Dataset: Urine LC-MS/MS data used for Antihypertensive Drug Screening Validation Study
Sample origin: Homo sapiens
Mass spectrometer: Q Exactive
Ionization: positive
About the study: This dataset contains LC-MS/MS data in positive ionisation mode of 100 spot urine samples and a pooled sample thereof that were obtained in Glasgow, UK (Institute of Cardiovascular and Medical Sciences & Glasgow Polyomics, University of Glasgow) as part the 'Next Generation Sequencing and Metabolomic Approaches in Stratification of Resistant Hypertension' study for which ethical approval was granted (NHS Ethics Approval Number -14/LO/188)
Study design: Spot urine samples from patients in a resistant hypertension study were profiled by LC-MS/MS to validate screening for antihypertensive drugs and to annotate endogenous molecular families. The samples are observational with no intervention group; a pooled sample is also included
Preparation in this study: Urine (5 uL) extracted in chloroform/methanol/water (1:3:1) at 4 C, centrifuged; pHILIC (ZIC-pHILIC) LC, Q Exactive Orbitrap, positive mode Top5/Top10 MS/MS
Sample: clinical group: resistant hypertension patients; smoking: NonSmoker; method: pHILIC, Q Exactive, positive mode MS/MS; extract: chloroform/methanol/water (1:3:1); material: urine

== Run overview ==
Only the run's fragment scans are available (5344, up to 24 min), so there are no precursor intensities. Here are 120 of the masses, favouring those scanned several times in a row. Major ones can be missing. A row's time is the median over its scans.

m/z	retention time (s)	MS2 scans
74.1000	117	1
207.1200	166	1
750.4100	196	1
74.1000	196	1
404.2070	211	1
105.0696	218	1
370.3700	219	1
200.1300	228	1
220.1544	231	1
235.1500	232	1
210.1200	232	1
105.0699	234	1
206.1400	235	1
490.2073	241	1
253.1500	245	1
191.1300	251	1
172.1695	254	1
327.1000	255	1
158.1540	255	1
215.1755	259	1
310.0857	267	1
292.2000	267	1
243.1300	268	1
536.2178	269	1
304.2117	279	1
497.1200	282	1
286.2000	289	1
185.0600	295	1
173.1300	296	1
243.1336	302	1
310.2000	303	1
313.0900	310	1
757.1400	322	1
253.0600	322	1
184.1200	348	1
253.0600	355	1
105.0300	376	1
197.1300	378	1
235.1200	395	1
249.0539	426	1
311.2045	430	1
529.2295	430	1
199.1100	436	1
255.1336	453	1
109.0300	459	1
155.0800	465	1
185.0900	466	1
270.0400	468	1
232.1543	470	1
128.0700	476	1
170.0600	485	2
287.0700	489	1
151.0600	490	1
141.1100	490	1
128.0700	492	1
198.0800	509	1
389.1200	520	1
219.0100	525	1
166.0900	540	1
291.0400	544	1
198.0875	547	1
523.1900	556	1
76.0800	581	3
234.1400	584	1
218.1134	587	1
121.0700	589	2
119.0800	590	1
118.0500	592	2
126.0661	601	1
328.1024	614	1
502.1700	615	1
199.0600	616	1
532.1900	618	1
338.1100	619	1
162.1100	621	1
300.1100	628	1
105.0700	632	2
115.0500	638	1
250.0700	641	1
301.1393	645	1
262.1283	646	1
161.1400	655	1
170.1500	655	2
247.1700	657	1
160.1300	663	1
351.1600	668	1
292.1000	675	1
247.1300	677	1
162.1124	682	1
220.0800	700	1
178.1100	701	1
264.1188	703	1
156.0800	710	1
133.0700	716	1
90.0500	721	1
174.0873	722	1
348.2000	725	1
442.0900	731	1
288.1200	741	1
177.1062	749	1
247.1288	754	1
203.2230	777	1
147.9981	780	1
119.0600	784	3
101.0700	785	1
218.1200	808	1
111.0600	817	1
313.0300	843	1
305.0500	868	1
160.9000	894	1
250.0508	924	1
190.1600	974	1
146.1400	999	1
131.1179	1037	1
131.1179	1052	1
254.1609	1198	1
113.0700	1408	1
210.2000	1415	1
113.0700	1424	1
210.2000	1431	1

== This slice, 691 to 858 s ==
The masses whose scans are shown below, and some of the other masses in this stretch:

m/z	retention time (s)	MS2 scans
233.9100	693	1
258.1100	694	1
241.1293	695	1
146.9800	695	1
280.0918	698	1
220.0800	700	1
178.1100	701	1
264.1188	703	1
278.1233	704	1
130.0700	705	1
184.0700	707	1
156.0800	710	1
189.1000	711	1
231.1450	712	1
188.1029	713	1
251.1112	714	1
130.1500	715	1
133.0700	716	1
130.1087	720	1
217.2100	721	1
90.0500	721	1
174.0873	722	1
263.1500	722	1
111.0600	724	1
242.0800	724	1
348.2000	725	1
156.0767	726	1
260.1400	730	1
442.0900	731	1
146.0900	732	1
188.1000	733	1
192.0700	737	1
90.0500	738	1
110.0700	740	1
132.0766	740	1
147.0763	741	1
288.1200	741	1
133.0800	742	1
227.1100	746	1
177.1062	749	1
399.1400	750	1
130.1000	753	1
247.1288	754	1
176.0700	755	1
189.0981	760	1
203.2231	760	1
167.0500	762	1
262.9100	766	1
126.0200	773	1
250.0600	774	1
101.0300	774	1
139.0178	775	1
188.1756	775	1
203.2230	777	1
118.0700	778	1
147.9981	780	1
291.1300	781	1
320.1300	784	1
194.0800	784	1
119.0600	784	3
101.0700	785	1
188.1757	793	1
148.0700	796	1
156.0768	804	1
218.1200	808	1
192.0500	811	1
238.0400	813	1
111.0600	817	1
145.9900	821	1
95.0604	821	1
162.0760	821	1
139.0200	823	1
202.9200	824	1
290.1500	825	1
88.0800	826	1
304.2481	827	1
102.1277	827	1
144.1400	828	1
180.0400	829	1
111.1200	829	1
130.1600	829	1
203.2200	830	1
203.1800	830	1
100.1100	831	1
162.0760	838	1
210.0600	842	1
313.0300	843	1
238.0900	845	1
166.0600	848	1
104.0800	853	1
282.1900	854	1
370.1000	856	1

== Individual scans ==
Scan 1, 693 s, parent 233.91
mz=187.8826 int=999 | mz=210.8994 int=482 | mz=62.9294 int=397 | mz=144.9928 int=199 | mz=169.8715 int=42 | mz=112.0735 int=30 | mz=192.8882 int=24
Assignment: Reads as inorganic or metal-containing ion. (p = 0.80)

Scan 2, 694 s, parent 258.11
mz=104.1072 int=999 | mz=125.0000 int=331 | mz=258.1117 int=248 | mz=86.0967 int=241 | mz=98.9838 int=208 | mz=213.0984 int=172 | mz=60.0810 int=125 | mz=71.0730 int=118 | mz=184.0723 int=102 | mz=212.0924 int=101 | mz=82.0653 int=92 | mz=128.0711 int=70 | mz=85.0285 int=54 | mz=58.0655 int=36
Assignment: Level 2: Glycero-3-phosphocholine | C8H20NO6P | [M+H]+ | C[N+](C)(C)CCOP(=O)([O-])OCC(O)CO. Belongs to Lipids and lipid-like molecules > Glycerophospholipids.
Fragment ions:
  58.0655: C3H8N+
  60.0810: C3H10N+
  86.0967: C5H12N+
  98.9838: H4O4P+
  104.1072: C5H14NO+
  125.0000: C2H6O4P+
  258.1117: C8H21NO6P+ precursor

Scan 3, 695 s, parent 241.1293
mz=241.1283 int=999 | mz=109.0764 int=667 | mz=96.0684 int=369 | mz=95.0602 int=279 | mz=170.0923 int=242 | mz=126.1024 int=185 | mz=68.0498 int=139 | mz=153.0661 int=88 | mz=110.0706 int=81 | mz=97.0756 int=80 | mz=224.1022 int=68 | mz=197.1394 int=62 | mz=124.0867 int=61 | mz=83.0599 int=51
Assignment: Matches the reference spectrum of Anserine. Formula C10H16N4O3, ion [M+H]+, structure Cn1cncc1CC(NC(=O)CCN)C(=O)O. Compound class: Peptidomimetics.
Fragment ions:
  68.0498: C4H6N+
  83.0599: C4H7N2+
  95.0602: C5H7N2+
  97.0756: C5H9N2+
  109.0764: C6H9N2+
  110.0706: C5H8N3+ histidine immonium
  124.0867: C6H10N3+
  126.1024: C6H12N3+
  153.0661: C7H9N2O2+ (loss of C3H8N2O)
  170.0923: C7H12N3O2+ (loss of C3H5NO)
  197.1394: C9H17N4O+ (loss of CO2)
  224.1022: C10H14N3O3+ (loss of NH3)
  241.1283: C10H17N4O3+ precursor

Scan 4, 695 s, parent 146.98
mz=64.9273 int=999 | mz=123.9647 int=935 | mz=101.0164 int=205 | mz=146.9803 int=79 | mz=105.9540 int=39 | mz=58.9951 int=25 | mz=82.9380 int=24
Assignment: Reads as inorganic or metal-containing ion. (p = 0.80)

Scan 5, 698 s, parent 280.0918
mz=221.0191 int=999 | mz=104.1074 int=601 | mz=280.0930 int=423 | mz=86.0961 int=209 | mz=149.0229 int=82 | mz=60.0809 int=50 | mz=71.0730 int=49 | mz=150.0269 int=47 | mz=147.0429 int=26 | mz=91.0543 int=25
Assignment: Appears at about the same time as scan 2, and the two masses fit one molecule, C8H20NO6P, as [M+H]+ there and [M+Na]+ here. Putatively Glycero-3-phosphocholine (C8H20NO6P, [M+Na]+): C[N+](C)(C)CCOP(=O)([O-])OCC(O)CO. (Lipids and lipid-like molecules / Glycerophospholipids).
Fragment ions:
  60.0809: C3H10N+ protonated trimethylamine
  86.0961: C5H12N+
  104.1074: C5H14NO+ choline
  221.0191: C5H11NaO6P+ (loss of C3H9N)
  280.0930: C8H20NNaO6P+ precursor

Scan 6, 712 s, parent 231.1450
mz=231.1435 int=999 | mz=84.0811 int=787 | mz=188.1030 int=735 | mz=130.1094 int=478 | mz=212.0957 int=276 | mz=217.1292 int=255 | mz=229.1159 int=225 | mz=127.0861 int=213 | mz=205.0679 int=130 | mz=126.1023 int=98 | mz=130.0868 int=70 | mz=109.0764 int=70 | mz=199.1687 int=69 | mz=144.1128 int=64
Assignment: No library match. No formula scored well. Fragments with one fitting formula: 144.1128 C6H14N3O+, 126.1023 C6H12N3+, 109.0764 C6H9N2+, 84.0811 C5H10N+.

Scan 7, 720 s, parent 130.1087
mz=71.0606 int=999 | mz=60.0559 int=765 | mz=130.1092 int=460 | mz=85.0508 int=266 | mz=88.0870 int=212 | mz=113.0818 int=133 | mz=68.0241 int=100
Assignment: Formula C4H11N5 ([M+H]+), rings plus double bonds: 2. No structure assigned.
Fragment ions:
  71.0606: C3H7N2+ (loss of CH5N3)
  88.0870: C3H10N3+ (loss of CH2N2)
  113.0818: C4H9N4+ (loss of NH3)
  130.1092: C4H12N5+ precursor

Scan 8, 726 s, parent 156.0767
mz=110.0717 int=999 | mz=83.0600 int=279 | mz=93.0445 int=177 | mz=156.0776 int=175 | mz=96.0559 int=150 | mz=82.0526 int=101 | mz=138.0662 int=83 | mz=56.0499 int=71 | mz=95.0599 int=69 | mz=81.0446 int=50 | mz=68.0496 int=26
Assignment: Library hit: histidine; C6H9N3O2; [M+H]+; NC(Cc1cnc[nH]1)C(=O)O. Belongs to Organic acids and derivatives > Carboxylic acids and derivatives.
Fragment ions:
  56.0499: C3H6N+
  68.0496: C4H6N+ (loss of C2H4N2O2)
  81.0446: C4H5N2+ (loss of C2H5NO2)
  83.0600: C4H7N2+ (loss of C2H3NO2)
  93.0445: C5H5N2+ (loss of CH5NO2)
  95.0599: C5H7N2+ (loss of CH3NO2)
  110.0717: C5H8N3+ histidine immonium
  156.0776: C6H10N3O2+ precursor

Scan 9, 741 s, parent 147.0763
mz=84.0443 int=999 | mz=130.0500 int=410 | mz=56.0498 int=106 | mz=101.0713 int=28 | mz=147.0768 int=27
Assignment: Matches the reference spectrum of Glutamine. Formula C5H10N2O3, ion [M+H]+, structure C(=N)(O)CCC(N)C(=O)O. Belongs to Organic acids and derivatives / Carboxylic acids and derivatives.
Fragment ions:
  56.0498: C3H6N+ (loss of C2H5NO3)
  84.0443: C4H6NO+ (loss of CH5NO2)
  101.0713: C4H9N2O+ (loss of CH2O2)
  130.0500: C5H8NO3+ (loss of NH3)
  147.0768: C5H11N2O3+ precursor

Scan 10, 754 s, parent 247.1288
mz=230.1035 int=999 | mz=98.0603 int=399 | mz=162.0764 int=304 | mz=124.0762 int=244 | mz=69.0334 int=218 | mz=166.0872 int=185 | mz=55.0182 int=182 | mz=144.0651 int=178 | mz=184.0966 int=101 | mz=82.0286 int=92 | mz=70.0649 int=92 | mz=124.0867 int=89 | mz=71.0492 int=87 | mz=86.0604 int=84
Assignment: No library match. No formula scored well. Fragments with one fitting formula: 162.0764 C6H12NO4+, 144.0651 C6H10NO3+, 124.0867 C6H10N3+, 124.0762 C7H10NO+, 98.0603 C5H8NO+, 86.0604 C4H8NO+, 82.0286 C4H4NO+, 71.0492 C4H7O+, 70.0649 C4H8N+, 69.0334 C4H5O+, 55.0182 C3H3O+.

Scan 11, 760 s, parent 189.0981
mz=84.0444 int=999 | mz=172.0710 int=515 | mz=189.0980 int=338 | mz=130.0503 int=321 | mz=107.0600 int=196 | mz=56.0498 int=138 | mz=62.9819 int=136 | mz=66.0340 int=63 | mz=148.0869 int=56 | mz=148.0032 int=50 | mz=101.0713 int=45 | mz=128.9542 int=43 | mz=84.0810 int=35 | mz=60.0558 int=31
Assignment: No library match. No formula scored well. Fragments with one fitting formula: 130.0503 C5H8NO3+, 107.0600 C6H7N2+, 84.0444 C4H6NO+, 66.0340 C4H4N+, 56.0498 C3H6N+.

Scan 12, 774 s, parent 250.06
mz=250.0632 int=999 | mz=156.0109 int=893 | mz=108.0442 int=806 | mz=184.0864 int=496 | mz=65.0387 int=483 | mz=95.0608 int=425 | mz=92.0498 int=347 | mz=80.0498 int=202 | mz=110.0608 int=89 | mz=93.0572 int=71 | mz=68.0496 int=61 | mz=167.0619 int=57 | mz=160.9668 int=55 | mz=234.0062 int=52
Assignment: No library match. No formula scored well. Fragments with one fitting formula: 108.0442 C6H6NO+, 95.0608 C5H7N2+, 92.0498 C6H6N+, 80.0498 C5H6N+, 68.0496 C4H6N+, 65.0387 C5H5+.

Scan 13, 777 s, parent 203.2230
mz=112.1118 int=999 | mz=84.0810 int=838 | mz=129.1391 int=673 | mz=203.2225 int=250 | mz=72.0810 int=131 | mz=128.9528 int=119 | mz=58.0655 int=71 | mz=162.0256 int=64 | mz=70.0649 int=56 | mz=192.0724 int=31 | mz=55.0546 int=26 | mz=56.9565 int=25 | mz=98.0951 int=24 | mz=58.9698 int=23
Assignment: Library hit: Spermine; C10H26N4; [M+H]+; NCCCNCCCCNCCCN. Class: Organonitrogen compounds.
Fragment ions:
  58.0655: C3H8N+
  70.0649: C4H8N+
  72.0810: C4H10N+
  84.0810: C5H10N+
  129.1391: C7H17N2+ (loss of C3H10N2)
  203.2225: C10H27N4+ precursor

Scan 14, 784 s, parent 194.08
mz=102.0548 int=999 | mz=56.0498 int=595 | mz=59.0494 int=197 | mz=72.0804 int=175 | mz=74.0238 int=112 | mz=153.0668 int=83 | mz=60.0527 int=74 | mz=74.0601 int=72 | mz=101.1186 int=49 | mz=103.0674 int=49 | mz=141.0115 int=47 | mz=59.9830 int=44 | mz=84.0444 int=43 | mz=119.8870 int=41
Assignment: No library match. No formula scored well. Fragments with one fitting formula: 102.0548 C4H8NO2+, 74.0601 C3H8NO+, 74.0238 C2H4NO2+, 72.0804 C4H10N+, 59.0494 C3H7O+, 56.0498 C3H6N+.

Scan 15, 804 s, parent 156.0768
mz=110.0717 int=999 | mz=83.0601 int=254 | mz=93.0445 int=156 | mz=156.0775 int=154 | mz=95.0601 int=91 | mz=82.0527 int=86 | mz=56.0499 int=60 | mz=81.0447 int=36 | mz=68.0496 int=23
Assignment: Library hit: histidine; C6H9N3O2; [M+H]+; NC(Cc1cnc[nH]1)C(=O)O. Belongs to Organic acids and derivatives > Carboxylic acids and derivatives.
Fragment ions:
  56.0499: C3H6N+
  68.0496: C4H6N+ (loss of C2H4N2O2)
  81.0447: C4H5N2+ (loss of C2H5NO2)
  83.0601: C4H7N2+ (loss of C2H3NO2)
  93.0445: C5H5N2+ (loss of CH5NO2)
  95.0601: C5H7N2+ (loss of CH3NO2)
  110.0717: C5H8N3+ histidine immonium
  156.0775: C6H10N3O2+ precursor

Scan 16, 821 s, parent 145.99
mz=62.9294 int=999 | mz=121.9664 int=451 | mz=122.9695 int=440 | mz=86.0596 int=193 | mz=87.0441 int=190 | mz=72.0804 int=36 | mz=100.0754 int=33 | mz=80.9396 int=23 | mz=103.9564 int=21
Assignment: Reads as inorganic or metal-containing ion. (p = 0.80)

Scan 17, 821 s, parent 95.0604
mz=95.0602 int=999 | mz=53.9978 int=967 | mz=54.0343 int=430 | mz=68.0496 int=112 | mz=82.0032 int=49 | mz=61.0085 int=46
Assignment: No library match. No formula scored well. Fragments with one fitting formula: 68.0496 C4H6N+, 54.0343 C3H4N+.

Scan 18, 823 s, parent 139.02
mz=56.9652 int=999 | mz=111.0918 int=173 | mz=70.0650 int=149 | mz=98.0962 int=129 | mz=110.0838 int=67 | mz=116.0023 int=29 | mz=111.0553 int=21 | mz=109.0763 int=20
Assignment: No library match. No formula scored well.

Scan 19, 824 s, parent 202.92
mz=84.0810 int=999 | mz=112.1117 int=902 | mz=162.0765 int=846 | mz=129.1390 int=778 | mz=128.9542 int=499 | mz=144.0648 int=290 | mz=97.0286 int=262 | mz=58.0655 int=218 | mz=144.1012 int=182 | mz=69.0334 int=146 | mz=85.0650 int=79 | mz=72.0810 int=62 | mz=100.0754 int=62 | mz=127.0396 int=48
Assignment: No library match. No formula scored well.

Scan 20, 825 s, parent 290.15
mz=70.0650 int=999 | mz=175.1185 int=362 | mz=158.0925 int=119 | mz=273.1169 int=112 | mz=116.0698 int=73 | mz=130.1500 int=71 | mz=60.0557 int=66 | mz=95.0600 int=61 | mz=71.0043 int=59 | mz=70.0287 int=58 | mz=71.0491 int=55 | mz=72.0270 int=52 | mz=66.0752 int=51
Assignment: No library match. No formula scored well. Fragments with one fitting formula: 158.0925 C6H12N3O2+, 95.0600 C5H7N2+, 71.0491 C4H7O+, 70.0650 C4H8N+, 70.0287 C3H4NO+.

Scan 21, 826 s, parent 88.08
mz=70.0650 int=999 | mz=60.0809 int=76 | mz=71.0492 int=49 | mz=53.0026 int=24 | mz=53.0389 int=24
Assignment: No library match. No formula scored well.

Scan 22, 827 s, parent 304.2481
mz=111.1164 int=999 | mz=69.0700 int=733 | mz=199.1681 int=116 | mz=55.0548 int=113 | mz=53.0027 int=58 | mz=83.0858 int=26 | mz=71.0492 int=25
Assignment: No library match. No formula scored well. Fragments with one fitting formula: 111.1164 C8H15+, 69.0700 C5H9+.

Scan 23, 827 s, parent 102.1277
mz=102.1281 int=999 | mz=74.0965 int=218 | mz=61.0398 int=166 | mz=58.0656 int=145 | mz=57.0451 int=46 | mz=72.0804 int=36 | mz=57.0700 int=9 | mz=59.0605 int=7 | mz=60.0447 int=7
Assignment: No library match. No formula scored well. Fragments with one fitting formula: 74.0965 C4H12N+, 72.0804 C4H10N+, 58.0656 C3H8N+.

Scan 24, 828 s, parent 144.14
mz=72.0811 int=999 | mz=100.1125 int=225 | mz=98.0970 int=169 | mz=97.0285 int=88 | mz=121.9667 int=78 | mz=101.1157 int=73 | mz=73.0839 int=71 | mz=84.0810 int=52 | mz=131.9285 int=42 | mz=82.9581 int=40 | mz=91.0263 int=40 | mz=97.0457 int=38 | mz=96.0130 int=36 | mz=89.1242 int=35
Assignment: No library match. No formula scored well. Fragments with one fitting formula: 100.1125 C6H14N+, 84.0810 C5H10N+, 72.0811 C4H10N+.

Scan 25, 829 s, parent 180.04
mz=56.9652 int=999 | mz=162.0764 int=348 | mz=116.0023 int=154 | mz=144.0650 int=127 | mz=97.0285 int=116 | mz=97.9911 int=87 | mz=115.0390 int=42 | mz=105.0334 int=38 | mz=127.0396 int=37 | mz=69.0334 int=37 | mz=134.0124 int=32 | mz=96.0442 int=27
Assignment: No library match. No formula scored well. Fragments with one fitting formula: 97.0285 C5H5O2+.

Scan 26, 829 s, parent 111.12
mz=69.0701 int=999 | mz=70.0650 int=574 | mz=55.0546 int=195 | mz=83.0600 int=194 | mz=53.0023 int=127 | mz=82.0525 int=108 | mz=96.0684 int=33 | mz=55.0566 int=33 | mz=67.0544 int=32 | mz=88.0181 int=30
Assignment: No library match. No formula scored well.

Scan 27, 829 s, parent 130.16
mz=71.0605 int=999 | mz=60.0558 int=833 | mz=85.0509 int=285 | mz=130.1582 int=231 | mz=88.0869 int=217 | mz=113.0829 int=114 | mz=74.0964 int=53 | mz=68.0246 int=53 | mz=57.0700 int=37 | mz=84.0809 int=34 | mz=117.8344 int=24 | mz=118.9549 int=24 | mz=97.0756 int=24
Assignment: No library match. No formula scored well. Fragments with one fitting formula: 74.0964 C4H12N+.

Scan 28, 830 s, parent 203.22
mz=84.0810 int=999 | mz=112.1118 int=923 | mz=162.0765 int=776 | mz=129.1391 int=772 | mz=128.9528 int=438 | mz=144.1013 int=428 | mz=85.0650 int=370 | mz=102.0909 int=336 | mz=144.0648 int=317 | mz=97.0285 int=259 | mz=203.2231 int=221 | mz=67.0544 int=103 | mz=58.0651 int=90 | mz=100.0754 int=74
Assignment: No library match. No formula scored well.

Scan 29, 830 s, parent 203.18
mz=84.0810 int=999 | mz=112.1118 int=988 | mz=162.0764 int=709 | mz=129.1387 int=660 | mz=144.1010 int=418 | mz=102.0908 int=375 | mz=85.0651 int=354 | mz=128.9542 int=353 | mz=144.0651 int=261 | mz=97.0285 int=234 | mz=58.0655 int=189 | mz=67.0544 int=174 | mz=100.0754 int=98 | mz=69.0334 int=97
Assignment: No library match. No formula scored well. Fragments with one fitting formula: 67.0544 C5H7+.

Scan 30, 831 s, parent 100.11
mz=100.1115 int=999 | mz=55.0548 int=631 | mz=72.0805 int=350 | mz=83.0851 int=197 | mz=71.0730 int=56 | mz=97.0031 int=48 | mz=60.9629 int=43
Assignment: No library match. No formula scored well. Fragments with one fitting formula: 83.0851 C6H11+, 72.0805 C4H10N+.

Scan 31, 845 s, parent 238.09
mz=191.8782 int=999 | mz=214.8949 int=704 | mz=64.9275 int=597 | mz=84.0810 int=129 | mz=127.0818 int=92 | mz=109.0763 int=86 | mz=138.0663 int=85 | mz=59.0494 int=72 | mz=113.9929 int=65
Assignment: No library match. No formula scored well. Fragments with one fitting formula: 138.0663 C6H8N3O+, 84.0810 C5H10N+, 59.0494 C3H7O+.

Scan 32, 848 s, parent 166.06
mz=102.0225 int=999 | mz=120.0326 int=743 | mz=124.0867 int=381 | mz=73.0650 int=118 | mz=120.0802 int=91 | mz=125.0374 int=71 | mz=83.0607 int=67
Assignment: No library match. No formula scored well. Fragments with one fitting formula: 83.0607 C4H7N2+, 73.0650 C4H9O+.

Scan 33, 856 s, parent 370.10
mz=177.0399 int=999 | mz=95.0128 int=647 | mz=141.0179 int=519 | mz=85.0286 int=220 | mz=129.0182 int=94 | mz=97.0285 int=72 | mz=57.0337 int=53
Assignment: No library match. No formula scored well. Fragments with one fitting formula: 129.0182 C5H5O4+, 97.0285 C5H5O2+, 95.0128 C5H3O2+, 85.0286 C4H5O2+, 57.0337 C3H5O+.

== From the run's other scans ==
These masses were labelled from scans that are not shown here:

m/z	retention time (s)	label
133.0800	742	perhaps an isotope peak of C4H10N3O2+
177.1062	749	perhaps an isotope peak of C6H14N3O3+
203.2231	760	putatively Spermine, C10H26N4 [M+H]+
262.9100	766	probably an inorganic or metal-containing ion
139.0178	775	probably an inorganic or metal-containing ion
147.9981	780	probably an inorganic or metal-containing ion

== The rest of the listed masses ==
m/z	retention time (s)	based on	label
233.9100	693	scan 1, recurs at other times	probably an inorganic or metal-containing ion (perhaps background, or a peak's tail)
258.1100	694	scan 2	putatively Glycero-3-phosphocholine, C8H20NO6P [M+H]+
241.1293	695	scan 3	putatively Anserine, C10H16N4O3 [M+H]+
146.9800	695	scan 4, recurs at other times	probably an inorganic or metal-containing ion (perhaps background, or a peak's tail)
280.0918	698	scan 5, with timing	probably [M+Na]+ of the molecule that gives 258.1100 (putatively Glycero-3-phosphocholine)
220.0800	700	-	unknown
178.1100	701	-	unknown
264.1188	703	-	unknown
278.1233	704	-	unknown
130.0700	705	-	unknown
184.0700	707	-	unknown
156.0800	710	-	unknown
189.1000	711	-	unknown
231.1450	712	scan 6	unknown
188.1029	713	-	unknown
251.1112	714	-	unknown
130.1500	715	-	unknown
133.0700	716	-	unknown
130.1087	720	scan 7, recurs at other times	probably C4H11N5 [M+H]+ (perhaps background, or a peak's tail)
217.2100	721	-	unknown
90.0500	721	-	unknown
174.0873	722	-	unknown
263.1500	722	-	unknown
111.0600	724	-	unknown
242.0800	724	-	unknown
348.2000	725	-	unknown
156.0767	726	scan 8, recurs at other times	putatively histidine, C6H9N3O2 [M+H]+ (perhaps background, or a peak's tail)
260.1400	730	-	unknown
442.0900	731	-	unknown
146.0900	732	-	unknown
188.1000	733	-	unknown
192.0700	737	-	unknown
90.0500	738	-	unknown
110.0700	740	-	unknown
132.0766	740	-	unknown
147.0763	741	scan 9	putatively Glutamine, C5H10N2O3 [M+H]+
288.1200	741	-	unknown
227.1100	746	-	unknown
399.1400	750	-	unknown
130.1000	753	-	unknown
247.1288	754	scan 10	unknown
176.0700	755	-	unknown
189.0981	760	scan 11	unknown
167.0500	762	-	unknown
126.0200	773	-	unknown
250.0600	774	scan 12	unknown
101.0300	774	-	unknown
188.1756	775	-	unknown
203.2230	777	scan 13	putatively Spermine, C10H26N4 [M+H]+
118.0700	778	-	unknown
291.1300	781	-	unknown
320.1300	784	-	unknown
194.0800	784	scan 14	unknown
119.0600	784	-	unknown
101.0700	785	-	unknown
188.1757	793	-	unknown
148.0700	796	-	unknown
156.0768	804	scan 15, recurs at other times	putatively histidine, C6H9N3O2 [M+H]+ (perhaps background, or a peak's tail)
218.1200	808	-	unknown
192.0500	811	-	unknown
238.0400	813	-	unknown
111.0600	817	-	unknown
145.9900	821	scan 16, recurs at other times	probably an inorganic or metal-containing ion (perhaps background, or a peak's tail)
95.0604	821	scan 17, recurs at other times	unknown (perhaps background, or a peak's tail)
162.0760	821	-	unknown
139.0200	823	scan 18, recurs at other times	unknown (perhaps background, or a peak's tail)
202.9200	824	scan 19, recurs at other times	unknown (perhaps background, or a peak's tail)
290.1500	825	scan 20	unknown
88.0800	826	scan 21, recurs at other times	unknown (perhaps background, or a peak's tail)
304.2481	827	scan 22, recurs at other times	unknown (perhaps background, or a peak's tail)
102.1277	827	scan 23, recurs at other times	unknown (perhaps background, or a peak's tail)
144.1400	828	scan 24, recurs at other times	unknown (perhaps background, or a peak's tail)
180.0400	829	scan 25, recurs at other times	unknown (perhaps background, or a peak's tail)
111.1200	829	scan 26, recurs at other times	unknown (perhaps background, or a peak's tail)
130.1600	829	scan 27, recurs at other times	unknown (perhaps background, or a peak's tail)
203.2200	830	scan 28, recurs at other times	unknown (perhaps background, or a peak's tail)
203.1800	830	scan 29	unknown
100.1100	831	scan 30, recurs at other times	unknown (perhaps background, or a peak's tail)
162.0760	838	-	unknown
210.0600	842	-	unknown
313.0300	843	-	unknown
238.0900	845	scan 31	unknown
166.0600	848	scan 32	unknown
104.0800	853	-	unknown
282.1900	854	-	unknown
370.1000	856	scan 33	unknown

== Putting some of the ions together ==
- At 694 s, 2 masses probably come from one molecule, putatively Glycero-3-phosphocholine (C8H20NO6P): 258.1100 [M+H]+ and 280.0918 [M+Na]+.